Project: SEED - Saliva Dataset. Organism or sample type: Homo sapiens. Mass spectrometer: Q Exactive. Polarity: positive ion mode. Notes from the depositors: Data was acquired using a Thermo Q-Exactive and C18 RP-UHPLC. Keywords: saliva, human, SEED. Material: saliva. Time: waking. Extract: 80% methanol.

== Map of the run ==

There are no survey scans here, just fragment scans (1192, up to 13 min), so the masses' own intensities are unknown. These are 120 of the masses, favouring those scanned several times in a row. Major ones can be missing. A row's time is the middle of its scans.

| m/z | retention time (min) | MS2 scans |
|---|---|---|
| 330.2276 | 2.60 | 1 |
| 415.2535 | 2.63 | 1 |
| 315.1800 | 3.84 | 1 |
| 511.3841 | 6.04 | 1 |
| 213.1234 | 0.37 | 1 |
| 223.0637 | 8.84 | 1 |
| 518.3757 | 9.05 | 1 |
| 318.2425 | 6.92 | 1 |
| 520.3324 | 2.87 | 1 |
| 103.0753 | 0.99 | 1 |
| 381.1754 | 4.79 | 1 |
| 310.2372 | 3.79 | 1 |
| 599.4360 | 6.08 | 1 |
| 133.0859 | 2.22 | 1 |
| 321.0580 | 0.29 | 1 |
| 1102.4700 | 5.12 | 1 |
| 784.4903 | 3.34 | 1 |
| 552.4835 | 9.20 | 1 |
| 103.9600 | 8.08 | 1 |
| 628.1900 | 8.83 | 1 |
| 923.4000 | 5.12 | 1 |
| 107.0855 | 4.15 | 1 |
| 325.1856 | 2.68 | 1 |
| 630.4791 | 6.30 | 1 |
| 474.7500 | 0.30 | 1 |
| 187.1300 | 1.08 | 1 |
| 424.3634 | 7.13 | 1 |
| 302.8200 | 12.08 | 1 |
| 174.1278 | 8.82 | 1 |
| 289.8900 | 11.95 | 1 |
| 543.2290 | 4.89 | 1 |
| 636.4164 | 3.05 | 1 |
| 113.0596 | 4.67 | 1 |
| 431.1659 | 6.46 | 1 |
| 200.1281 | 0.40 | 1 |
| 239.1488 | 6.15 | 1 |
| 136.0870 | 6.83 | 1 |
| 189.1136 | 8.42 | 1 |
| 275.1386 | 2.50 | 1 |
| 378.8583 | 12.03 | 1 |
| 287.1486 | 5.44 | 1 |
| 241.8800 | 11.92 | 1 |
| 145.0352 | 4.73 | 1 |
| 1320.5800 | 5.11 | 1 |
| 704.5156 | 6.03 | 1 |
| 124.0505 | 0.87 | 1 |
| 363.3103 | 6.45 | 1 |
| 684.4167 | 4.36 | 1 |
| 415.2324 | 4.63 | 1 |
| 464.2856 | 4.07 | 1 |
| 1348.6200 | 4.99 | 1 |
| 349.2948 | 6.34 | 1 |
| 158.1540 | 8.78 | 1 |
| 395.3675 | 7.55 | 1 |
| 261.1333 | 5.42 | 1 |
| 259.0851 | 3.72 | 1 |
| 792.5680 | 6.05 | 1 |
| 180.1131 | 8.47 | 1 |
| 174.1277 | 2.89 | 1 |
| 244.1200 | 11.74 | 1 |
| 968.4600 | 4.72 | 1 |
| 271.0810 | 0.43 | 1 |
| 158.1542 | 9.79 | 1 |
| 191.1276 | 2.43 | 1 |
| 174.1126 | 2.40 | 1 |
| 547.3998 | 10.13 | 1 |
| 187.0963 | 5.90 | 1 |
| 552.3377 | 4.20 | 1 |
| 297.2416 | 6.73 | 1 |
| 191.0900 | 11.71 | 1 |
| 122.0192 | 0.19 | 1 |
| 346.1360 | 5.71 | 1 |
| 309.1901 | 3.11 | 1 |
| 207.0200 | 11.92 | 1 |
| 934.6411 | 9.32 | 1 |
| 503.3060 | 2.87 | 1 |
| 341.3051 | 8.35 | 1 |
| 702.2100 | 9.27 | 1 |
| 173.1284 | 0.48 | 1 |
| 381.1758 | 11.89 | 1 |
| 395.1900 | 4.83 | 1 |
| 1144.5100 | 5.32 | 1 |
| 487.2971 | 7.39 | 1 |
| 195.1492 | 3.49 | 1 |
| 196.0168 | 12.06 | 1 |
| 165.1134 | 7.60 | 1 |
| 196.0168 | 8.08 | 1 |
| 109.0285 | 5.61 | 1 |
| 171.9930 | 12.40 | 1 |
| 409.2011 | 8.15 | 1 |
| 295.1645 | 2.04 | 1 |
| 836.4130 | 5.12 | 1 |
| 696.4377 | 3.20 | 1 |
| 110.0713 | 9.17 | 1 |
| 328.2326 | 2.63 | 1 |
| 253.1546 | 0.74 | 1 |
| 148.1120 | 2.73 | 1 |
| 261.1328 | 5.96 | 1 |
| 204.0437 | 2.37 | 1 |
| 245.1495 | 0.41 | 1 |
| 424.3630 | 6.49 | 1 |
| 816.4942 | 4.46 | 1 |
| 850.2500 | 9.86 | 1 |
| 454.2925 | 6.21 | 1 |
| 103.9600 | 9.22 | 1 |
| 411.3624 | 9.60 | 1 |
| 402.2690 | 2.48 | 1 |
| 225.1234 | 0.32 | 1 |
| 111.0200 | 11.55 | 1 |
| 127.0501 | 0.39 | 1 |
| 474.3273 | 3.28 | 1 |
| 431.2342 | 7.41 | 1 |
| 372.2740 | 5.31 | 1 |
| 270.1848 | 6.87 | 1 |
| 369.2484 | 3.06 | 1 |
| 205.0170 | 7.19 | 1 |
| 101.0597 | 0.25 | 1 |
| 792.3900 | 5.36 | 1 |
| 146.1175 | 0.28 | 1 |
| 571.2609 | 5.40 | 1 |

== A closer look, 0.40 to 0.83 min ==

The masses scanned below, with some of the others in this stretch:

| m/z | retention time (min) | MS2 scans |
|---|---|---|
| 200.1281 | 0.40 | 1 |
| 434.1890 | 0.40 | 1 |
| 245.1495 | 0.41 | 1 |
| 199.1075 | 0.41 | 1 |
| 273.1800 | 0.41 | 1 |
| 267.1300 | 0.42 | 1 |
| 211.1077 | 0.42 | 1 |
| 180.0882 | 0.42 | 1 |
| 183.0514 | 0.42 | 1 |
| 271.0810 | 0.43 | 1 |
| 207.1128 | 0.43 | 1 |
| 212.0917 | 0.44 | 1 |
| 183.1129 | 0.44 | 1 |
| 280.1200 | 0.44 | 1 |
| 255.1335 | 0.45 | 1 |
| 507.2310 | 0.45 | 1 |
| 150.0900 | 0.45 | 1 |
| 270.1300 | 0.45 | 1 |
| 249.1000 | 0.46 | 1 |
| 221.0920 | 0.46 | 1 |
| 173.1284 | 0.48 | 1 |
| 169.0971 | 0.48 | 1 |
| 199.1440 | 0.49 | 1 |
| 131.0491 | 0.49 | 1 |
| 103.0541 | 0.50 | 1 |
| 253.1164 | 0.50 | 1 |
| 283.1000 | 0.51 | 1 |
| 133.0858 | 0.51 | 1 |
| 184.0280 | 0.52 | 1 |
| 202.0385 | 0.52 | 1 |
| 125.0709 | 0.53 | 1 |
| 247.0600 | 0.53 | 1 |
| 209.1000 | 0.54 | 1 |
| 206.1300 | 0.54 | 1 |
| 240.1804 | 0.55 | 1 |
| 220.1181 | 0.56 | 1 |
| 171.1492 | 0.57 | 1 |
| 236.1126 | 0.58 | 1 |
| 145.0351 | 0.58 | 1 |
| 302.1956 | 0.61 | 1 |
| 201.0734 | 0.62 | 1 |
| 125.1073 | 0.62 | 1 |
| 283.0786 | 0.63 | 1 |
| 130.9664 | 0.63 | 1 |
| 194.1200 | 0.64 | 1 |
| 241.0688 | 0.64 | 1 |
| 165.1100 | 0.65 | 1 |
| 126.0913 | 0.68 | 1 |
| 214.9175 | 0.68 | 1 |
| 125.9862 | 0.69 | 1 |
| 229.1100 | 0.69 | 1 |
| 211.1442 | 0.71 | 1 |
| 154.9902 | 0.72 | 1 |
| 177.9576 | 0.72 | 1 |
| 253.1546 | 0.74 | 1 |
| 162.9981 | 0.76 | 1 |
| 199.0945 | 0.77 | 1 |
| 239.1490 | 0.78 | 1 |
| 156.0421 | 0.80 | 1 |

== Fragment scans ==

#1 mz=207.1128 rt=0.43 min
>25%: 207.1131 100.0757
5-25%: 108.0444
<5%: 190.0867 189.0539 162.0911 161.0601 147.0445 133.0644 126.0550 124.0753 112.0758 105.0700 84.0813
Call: Ion formula C11H15N2O2+; adduct and structure open. (p = 1.00).
Annotated peaks: 84.0813 C5H10N+; 100.0757 C5H10NO+; 105.0700 C8H9+; 108.0444 C6H6NO+ loss of C5H9NO; 112.0758 C6H10NO+ loss of C5H5NO; 126.0550 C6H8NO2+ loss of C5H7N; 161.0601 C10H9O2+ loss of CH6N2; 162.0911 C10H12NO+ loss of CH3NO; 190.0867 C11H12NO2+ loss of NH3; 207.1131 C11H15N2O2+ precursor

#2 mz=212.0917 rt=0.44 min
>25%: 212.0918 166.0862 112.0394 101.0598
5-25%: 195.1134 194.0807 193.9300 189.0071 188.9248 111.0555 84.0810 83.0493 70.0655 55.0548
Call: C10H14NO4+; most likely C10H13NO4 as [M+H]+. No structure assigned. (p = 0.89).
Annotated peaks: 55.0548 C4H7+; 70.0655 C4H8N+; 83.0493 C5H7O+; 84.0810 C5H10N+; 101.0598 C5H9O2+; 112.0394 C5H6NO2+; 166.0862 C9H12NO2+ loss of CH2O2; 194.0807 C10H12NO3+ loss of H2O; 212.0918 C10H14NO4+ precursor

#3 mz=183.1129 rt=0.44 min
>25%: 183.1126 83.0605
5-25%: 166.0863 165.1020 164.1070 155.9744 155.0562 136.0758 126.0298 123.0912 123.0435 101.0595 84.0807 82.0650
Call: C9H15N2O2+; most likely C9H14N2O2 as [M+H]+. No structure assigned. (p = 0.74).
Annotated peaks: 82.0650 C5H8N+; 83.0605 C4H7N2+; 84.0807 C5H10N+ loss of C4H5NO2; 101.0595 C5H9O2+ loss of C4H6N2; 123.0435 C7H7O2+ loss of C2H8N2; 123.0912 C7H11N2+ loss of C2H4O2; 136.0758 C8H10NO+ loss of CH5NO; 165.1020 C9H13N2O+ loss of H2O; 166.0863 C9H12NO2+ loss of NH3; 183.1126 C9H15N2O2+ precursor

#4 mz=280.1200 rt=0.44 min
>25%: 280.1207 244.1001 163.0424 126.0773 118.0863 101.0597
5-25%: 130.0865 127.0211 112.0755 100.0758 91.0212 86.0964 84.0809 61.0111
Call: Ion formula probably C11H22NO5S+. (p = 0.69).
Annotated peaks: 61.0111 C2H5S+; 84.0809 C5H10N+; 86.0964 C5H12N+; 91.0212 C3H7OS+; 100.0758 C5H10NO+; 101.0597 C5H9O2+; 112.0755 C6H10NO+; 118.0863 C5H12NO2+; 127.0211 C6H7OS+; 130.0865 C6H12NO2+; 163.0424 C6H11O3S+; 244.1001 C11H18NO3S+ loss of 2 H2O; 280.1207 C11H22NO5S+ precursor

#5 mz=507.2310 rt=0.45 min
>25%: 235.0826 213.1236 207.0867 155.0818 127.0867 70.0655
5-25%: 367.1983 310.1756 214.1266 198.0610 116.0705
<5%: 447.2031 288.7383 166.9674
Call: By mass alone: 155.0818 C7H11N2O2+, 127.0867 C6H11N2O+, 116.0705 C5H10NO2+, 70.0655 C4H8N+. Often a marker: 70.0655 (proline immonium); isomers are possible. No confident formula. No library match.

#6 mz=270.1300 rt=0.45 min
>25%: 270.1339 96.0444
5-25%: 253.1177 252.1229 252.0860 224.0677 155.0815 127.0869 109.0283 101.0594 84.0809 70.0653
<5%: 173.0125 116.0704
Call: Tentative formulas, best first: C8H20N3O7+, score 0.61. The first would be C8H19N3O7 as [M+H]+. Assuming C8H20N3O7+: assigned product ions: 155.0815 C7H11N2O2+, 127.0869 C6H11N2O+, 116.0704 C5H10NO2+, 109.0283 C6H5O2+, 101.0594 C5H9O2+, 96.0444 C5H6NO+, 84.0809 C5H10N+, 70.0653 C4H8N+. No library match.

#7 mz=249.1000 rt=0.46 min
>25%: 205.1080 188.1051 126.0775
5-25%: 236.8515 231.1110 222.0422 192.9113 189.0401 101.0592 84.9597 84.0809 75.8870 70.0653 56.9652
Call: By mass alone: 84.0809 C5H10N+, 70.0653 C4H8N+. No confident formula. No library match.

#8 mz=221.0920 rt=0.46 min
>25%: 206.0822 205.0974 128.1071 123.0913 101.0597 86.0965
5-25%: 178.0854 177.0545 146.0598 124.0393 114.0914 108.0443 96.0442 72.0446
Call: Ion formula probably C11H13N2O3+.

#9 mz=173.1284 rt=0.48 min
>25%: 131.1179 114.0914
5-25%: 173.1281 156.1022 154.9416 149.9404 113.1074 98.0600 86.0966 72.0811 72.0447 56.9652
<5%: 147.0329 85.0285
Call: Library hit: N-(4-acetamidobutyl)acetamide; C8H16N2O2; [M+H]+; CC(=O)NCCCCNC(C)=O. A positional isomer or stereoisomer could give the same spectrum. Belongs to Organic acids and derivatives > Carboxylic acids and derivatives.
Annotated peaks: 72.0447 C3H6NO+; 72.0811 C4H10N+; 86.0966 C5H12N+ loss of C3H5NO2; 113.1074 C6H13N2+ loss of C2H4O2; 114.0914 C6H12NO+ (*CCCCNC(C)=O); 131.1179 C6H15N2O+ loss of C2H2O; 156.1022 C8H14NO2+ loss of NH3; 173.1281 C8H17N2O2+ precursor

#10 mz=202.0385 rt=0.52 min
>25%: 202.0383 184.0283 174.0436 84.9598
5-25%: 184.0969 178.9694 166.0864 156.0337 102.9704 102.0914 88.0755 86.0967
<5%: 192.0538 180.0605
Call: Reads as calcium adduct ion (CaC6H12NO4+). (p = 0.93)

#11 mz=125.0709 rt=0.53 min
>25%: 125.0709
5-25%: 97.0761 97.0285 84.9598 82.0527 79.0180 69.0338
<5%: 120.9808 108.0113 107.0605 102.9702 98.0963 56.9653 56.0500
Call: C6H9N2O+; most likely C6H8N2O as [M+H]+. No structure assigned. (p = 0.81).
Annotated peaks: 56.0500 C3H6N+ loss of C3H3NO; 69.0338 C4H5O+ loss of C2H4N2; 79.0180 C5H3O+ loss of CH6N2; 97.0761 C5H9N2+ loss of CO; 107.0605 C6H7N2+ loss of H2O; 125.0709 C6H9N2O+ precursor

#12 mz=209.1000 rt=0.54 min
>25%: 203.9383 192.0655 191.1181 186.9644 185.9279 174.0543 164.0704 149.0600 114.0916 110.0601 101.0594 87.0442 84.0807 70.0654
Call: By mass alone: 114.0916 C6H12NO+, 110.0601 C6H8NO+, 101.0594 C5H9O2+, 84.0807 C5H10N+, 70.0654 C4H8N+. Often a marker: 84.0807 (lysine or pipecolate immonium), 70.0654 (proline immonium); isomers are possible. No confident formula. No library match.

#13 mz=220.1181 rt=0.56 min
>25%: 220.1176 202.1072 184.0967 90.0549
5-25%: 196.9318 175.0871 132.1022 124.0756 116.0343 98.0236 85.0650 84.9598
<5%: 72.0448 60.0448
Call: [M+H]+ of C9H17NO5. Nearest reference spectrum pantothenic acid, CC(C)(CO)C(O)C(=O)NCCC(=O)O; the fit is partial, so an isomer is as likely. Belongs to Organic oxygen compounds / Organooxygen compounds.
Annotated peaks: 72.0448 C3H6NO+; 90.0549 C3H8NO2+; 98.0236 C4H4NO2+; 116.0343 C4H6NO3+; 124.0756 C7H10NO+; 184.0967 C9H14NO3+ loss of 2 H2O; 202.1072 C9H16NO4+ loss of H2O; 220.1176 C9H18NO5+ precursor

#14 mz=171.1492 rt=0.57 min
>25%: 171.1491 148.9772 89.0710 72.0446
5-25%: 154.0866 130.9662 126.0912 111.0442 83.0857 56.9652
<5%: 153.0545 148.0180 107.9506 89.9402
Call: [M+H]+ of C9H18N2O; best candidate, uncertain: 3-Cyclohexyl-1,1-dimethylurea, CN(C)C(=O)NC1CCCCC1. (p = 0.57).
Annotated peaks: 72.0446 C3H6NO+ loss of C6H13N; 83.0857 C6H11+ loss of C3H8N2O; 89.0710 C3H9N2O+ loss of C6H10; 126.0912 C7H12NO+ loss of C2H7N; 171.1491 C9H19N2O+ precursor
Structure candidates for C9H18N2O [M+H]+, most likely first: 3-Cyclohexyl-1,1-dimethylurea, CN(C)C(=O)NC1CCCCC1 (57%); none of these (43%)

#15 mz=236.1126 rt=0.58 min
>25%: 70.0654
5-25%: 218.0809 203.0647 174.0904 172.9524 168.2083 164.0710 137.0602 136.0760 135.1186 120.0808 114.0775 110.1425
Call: Ion formula probably C9H18NO6+. (p = 0.60).
Annotated peaks: 70.0654 C4H8N+; 120.0808 C8H10N+; 136.0760 C8H10NO+; 137.0602 C8H9O2+; 164.0710 C9H10NO2+
Structure candidates, most likely first: O=C(O)CCC1NC(CO)C(O)C(O)C1O as [M+H]+ (13%); 2-amino-6,7,8,9-tetrahydroxynonane-3,5-dione, CC(N)C(=O)CC(=O)C(O)C(O)C(O)CO as [M+H]+ (5%); Altenin, CCOC(=O)C1CC(=O)C(O)(C(C)O)O1 as [M+NH4]+ (3%); none of these (79%)

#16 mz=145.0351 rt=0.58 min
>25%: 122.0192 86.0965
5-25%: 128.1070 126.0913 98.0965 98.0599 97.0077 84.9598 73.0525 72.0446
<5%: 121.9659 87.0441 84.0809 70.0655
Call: No confident formula. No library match.

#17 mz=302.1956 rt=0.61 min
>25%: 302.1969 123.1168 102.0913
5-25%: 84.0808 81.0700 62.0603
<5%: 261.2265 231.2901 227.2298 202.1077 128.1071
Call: [M+H]+ of C15H27NO5; best candidate, uncertain: CC1(C)CC(OC(=O)CCC(=O)O)CC(C)(C)N1CCO. (p = 0.64).
Annotated peaks: 62.0603 C2H8NO+; 81.0700 C6H9+; 84.0808 C5H10N+; 102.0913 C5H12NO+; 123.1168 C9H15+; 202.1077 C9H16NO4+; 302.1969 C15H28NO5+ precursor
Structure candidates for C15H27NO5 [M+H]+, most likely first: CC1(C)CC(OC(=O)CCC(=O)O)CC(C)(C)N1CCO (64%); CC1(C)CC(O)CC(C)(C)N1CCOC(=O)CCC(=O)O (5%); CCON1C(C)(C)CC(OC(=O)CCC(=O)O)CC1(C)C (4%); CC(O)N1C(C)(C)CC(OC(=O)CCC(=O)O)CC1(C)C (3%); none of these (24%)

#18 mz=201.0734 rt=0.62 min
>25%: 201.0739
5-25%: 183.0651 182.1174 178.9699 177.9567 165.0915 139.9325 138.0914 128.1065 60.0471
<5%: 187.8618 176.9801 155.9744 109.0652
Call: Likely inorganic or metal-containing ion. This scan alone may not settle the call. (p = 0.78)

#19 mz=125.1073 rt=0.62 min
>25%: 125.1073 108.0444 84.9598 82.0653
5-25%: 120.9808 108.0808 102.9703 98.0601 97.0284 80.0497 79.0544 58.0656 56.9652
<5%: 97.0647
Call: Ion formula C7H13N2+; adduct and structure open.

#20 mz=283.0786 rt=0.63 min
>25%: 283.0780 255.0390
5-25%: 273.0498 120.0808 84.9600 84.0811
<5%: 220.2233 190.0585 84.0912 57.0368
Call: By mass alone: 120.0808 C8H10N+. Often a marker: 120.0808 (phenylalanine immonium); isomers are possible. No confident formula. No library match.

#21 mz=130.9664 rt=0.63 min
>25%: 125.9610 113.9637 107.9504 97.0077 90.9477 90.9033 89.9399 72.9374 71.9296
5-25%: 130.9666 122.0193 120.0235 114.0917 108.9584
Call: Reads as iron adduct ion (FeC2H5NO2+). (p = 0.97)

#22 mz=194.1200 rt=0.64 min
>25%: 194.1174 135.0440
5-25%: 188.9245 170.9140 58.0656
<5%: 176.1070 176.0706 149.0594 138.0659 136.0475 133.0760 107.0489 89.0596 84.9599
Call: C11H16NO2+; most likely C11H15NO2 as [M+H]+. No structure assigned. (p = 0.87).
Annotated peaks: 58.0656 C3H8N+; 107.0489 C7H7O+ loss of C4H9NO; 135.0440 C8H7O2+ loss of C3H9N; 176.1070 C11H14NO+ loss of H2O; 194.1174 C11H16NO2+ precursor
Structure candidates for C11H15NO2 [M+H]+, most likely first: Butyl 4-aminobenzoate, CCCCOC(=O)c1ccc(N)cc1 (29%); pentyl pyridine-4-carboxylate, CCCCCOC(=O)c1ccncc1 (7%); none of these (64%)

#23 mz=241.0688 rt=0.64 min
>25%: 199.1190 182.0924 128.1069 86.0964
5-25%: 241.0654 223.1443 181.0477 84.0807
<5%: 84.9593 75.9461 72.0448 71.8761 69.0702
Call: Precursor loses C2H4O2 to 181.0477. No confident formula. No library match.

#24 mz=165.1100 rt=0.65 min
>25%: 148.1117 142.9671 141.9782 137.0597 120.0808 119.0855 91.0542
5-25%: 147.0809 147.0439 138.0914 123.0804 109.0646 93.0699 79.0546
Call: No confident formula. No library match.

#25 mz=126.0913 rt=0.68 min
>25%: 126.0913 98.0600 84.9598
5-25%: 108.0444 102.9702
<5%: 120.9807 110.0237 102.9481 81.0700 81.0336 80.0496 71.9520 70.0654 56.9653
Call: Ion formula probably C7H12NO+.

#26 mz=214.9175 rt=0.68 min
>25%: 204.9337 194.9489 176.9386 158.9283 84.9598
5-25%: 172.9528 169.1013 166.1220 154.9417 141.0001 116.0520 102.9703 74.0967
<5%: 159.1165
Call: Likely inorganic or metal-containing ion. (p = 0.80)

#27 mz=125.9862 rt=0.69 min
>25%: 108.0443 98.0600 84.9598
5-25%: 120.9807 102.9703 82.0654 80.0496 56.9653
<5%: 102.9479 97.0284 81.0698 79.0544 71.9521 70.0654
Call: Reads as calcium adduct ion (CaC3H4NO2+). (p = 0.65)

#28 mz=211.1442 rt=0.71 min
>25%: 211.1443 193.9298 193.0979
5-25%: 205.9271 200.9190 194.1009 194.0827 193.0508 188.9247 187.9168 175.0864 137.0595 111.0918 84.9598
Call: Ion formula C11H19N2O2+; adduct and structure open. This scan alone may not settle the call. Much of the strong signal is not assigned to this ion.

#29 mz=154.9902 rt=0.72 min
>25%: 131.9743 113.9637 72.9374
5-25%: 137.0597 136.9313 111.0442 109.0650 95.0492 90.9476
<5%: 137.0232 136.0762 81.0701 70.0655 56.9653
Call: Likely inorganic or metal-containing ion. (p = 0.80)

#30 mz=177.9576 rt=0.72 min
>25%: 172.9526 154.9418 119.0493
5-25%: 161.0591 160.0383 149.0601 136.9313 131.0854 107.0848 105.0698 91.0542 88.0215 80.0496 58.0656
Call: Likely inorganic or metal-containing ion. (p = 0.80)

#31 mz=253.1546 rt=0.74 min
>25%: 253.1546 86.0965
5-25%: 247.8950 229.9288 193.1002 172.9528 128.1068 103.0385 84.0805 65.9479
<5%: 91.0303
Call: Ion formula probably C13H21N2O3+. (p = 0.68).
Annotated peaks: 84.0805 C5H10N+; 86.0965 C5H12N+; 103.0385 C4H7O3+; 128.1068 C7H14NO+; 253.1546 C13H21N2O3+ precursor

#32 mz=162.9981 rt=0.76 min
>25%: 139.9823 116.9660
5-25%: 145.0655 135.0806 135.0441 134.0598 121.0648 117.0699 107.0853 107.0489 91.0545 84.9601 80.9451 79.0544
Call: Likely inorganic or metal-containing ion. This scan alone may not settle the call. (p = 0.78)

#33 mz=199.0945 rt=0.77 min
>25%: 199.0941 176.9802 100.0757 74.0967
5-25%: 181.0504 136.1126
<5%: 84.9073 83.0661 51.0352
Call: Ion formula probably C8H16NaO4+. Another ion of the same compound would help confirm this. Much of the strong signal is not assigned to this ion.

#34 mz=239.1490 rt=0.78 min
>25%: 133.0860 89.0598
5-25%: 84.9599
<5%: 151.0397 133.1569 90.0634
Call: [M+H]+ of C10H22O6; best candidate, uncertain: pentaethylene glycol, OCCOCCOCCOCCOCCO. (p = 0.59). Likely class: Organooxygen compounds.
Annotated peaks: 89.0598 C4H9O2+; 133.0860 C6H13O3+
Structure candidates for C10H22O6 [M+H]+, most likely first: pentaethylene glycol, OCCOCCOCCOCCOCCO (59%); none of these (41%)

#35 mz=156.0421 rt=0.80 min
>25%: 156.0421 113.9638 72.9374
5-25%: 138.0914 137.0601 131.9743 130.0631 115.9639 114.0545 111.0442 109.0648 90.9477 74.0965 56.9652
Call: Ion formula probably C5H11KNO2+. Another ion of the same compound would help confirm this.

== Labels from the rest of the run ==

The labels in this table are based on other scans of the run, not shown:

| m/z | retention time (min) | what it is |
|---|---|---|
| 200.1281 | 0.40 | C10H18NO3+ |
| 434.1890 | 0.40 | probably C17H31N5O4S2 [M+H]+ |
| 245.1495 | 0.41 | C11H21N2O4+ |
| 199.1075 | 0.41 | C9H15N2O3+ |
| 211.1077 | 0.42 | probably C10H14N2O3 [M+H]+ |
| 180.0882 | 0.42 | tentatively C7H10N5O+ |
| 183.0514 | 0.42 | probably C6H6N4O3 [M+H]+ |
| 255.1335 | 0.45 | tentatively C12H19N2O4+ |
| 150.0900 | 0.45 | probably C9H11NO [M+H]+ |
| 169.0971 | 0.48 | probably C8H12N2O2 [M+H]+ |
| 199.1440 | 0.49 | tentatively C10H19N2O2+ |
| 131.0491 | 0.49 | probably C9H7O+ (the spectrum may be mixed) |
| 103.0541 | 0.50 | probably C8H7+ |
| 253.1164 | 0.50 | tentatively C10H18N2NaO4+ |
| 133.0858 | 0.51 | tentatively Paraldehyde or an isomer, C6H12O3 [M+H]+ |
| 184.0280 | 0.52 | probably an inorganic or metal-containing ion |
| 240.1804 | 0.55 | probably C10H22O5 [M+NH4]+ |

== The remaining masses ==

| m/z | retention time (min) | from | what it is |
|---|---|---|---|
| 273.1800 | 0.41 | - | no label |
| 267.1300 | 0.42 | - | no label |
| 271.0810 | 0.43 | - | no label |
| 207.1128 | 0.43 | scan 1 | C11H15N2O2+ |
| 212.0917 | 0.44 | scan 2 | probably C10H13NO4 [M+H]+ |
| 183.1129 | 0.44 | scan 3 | probably C9H14N2O2 [M+H]+ |
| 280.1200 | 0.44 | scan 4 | tentatively C11H22NO5S+ |
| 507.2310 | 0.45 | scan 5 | no label |
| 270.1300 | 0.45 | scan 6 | no label |
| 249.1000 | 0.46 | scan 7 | no label |
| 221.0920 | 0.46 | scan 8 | tentatively C11H13N2O3+ |
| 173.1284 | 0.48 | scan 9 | putatively N-(4-acetamidobutyl)acetamide, C8H16N2O2 [M+H]+ |
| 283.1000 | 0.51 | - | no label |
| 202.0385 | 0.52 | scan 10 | probably a calcium adduct ion |
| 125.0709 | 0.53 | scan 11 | probably C6H8N2O [M+H]+ |
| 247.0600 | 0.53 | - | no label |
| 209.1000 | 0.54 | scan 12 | no label |
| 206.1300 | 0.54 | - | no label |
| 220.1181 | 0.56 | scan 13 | tentatively pantothenic acid or an isomer, C9H17NO5 [M+H]+ |
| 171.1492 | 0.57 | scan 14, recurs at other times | tentatively 3-Cyclohexyl-1,1-dimethylurea, C9H18N2O [M+H]+ (perhaps background, or a peak's tail) |
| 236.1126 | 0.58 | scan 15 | tentatively C9H18NO6+ |
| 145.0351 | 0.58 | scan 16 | no label |
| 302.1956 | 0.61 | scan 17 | tentatively CC1(C)CC(OC(=O)CCC(=O)O)CC(C)(C)N1CCO, C15H27NO5 [M+H]+, usually a lab contaminant |
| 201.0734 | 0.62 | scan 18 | probably an inorganic or metal-containing ion |
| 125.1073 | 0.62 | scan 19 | probably C7H13N2+ |
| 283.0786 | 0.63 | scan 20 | no label |
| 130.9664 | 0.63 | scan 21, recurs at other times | probably an iron adduct ion (perhaps background, or a peak's tail) |
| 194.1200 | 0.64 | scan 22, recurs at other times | probably C11H15NO2 [M+H]+ (perhaps background, or a peak's tail) |
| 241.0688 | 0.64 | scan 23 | no label |
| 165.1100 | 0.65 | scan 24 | no label |
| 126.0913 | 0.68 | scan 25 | tentatively C7H12NO+ |
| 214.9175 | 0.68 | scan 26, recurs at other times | probably an inorganic or metal-containing ion (perhaps background, or a peak's tail) |
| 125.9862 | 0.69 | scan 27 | probably a calcium adduct ion |
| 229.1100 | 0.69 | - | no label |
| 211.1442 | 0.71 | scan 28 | probably C11H19N2O2+ (the spectrum may be mixed) |
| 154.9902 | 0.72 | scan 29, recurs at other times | probably an inorganic or metal-containing ion (perhaps background, or a peak's tail) |
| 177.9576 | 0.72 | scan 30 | probably an inorganic or metal-containing ion |
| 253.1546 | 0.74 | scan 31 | tentatively C13H21N2O3+ |
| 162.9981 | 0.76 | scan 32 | probably an inorganic or metal-containing ion |
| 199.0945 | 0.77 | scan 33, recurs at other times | tentatively C8H16NaO4+ (the spectrum may be mixed) (perhaps background, or a peak's tail) |
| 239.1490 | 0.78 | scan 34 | tentatively pentaethylene glycol, C10H22O6 [M+H]+, usually a lab contaminant |
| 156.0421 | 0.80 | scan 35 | tentatively C5H11KNO2+ |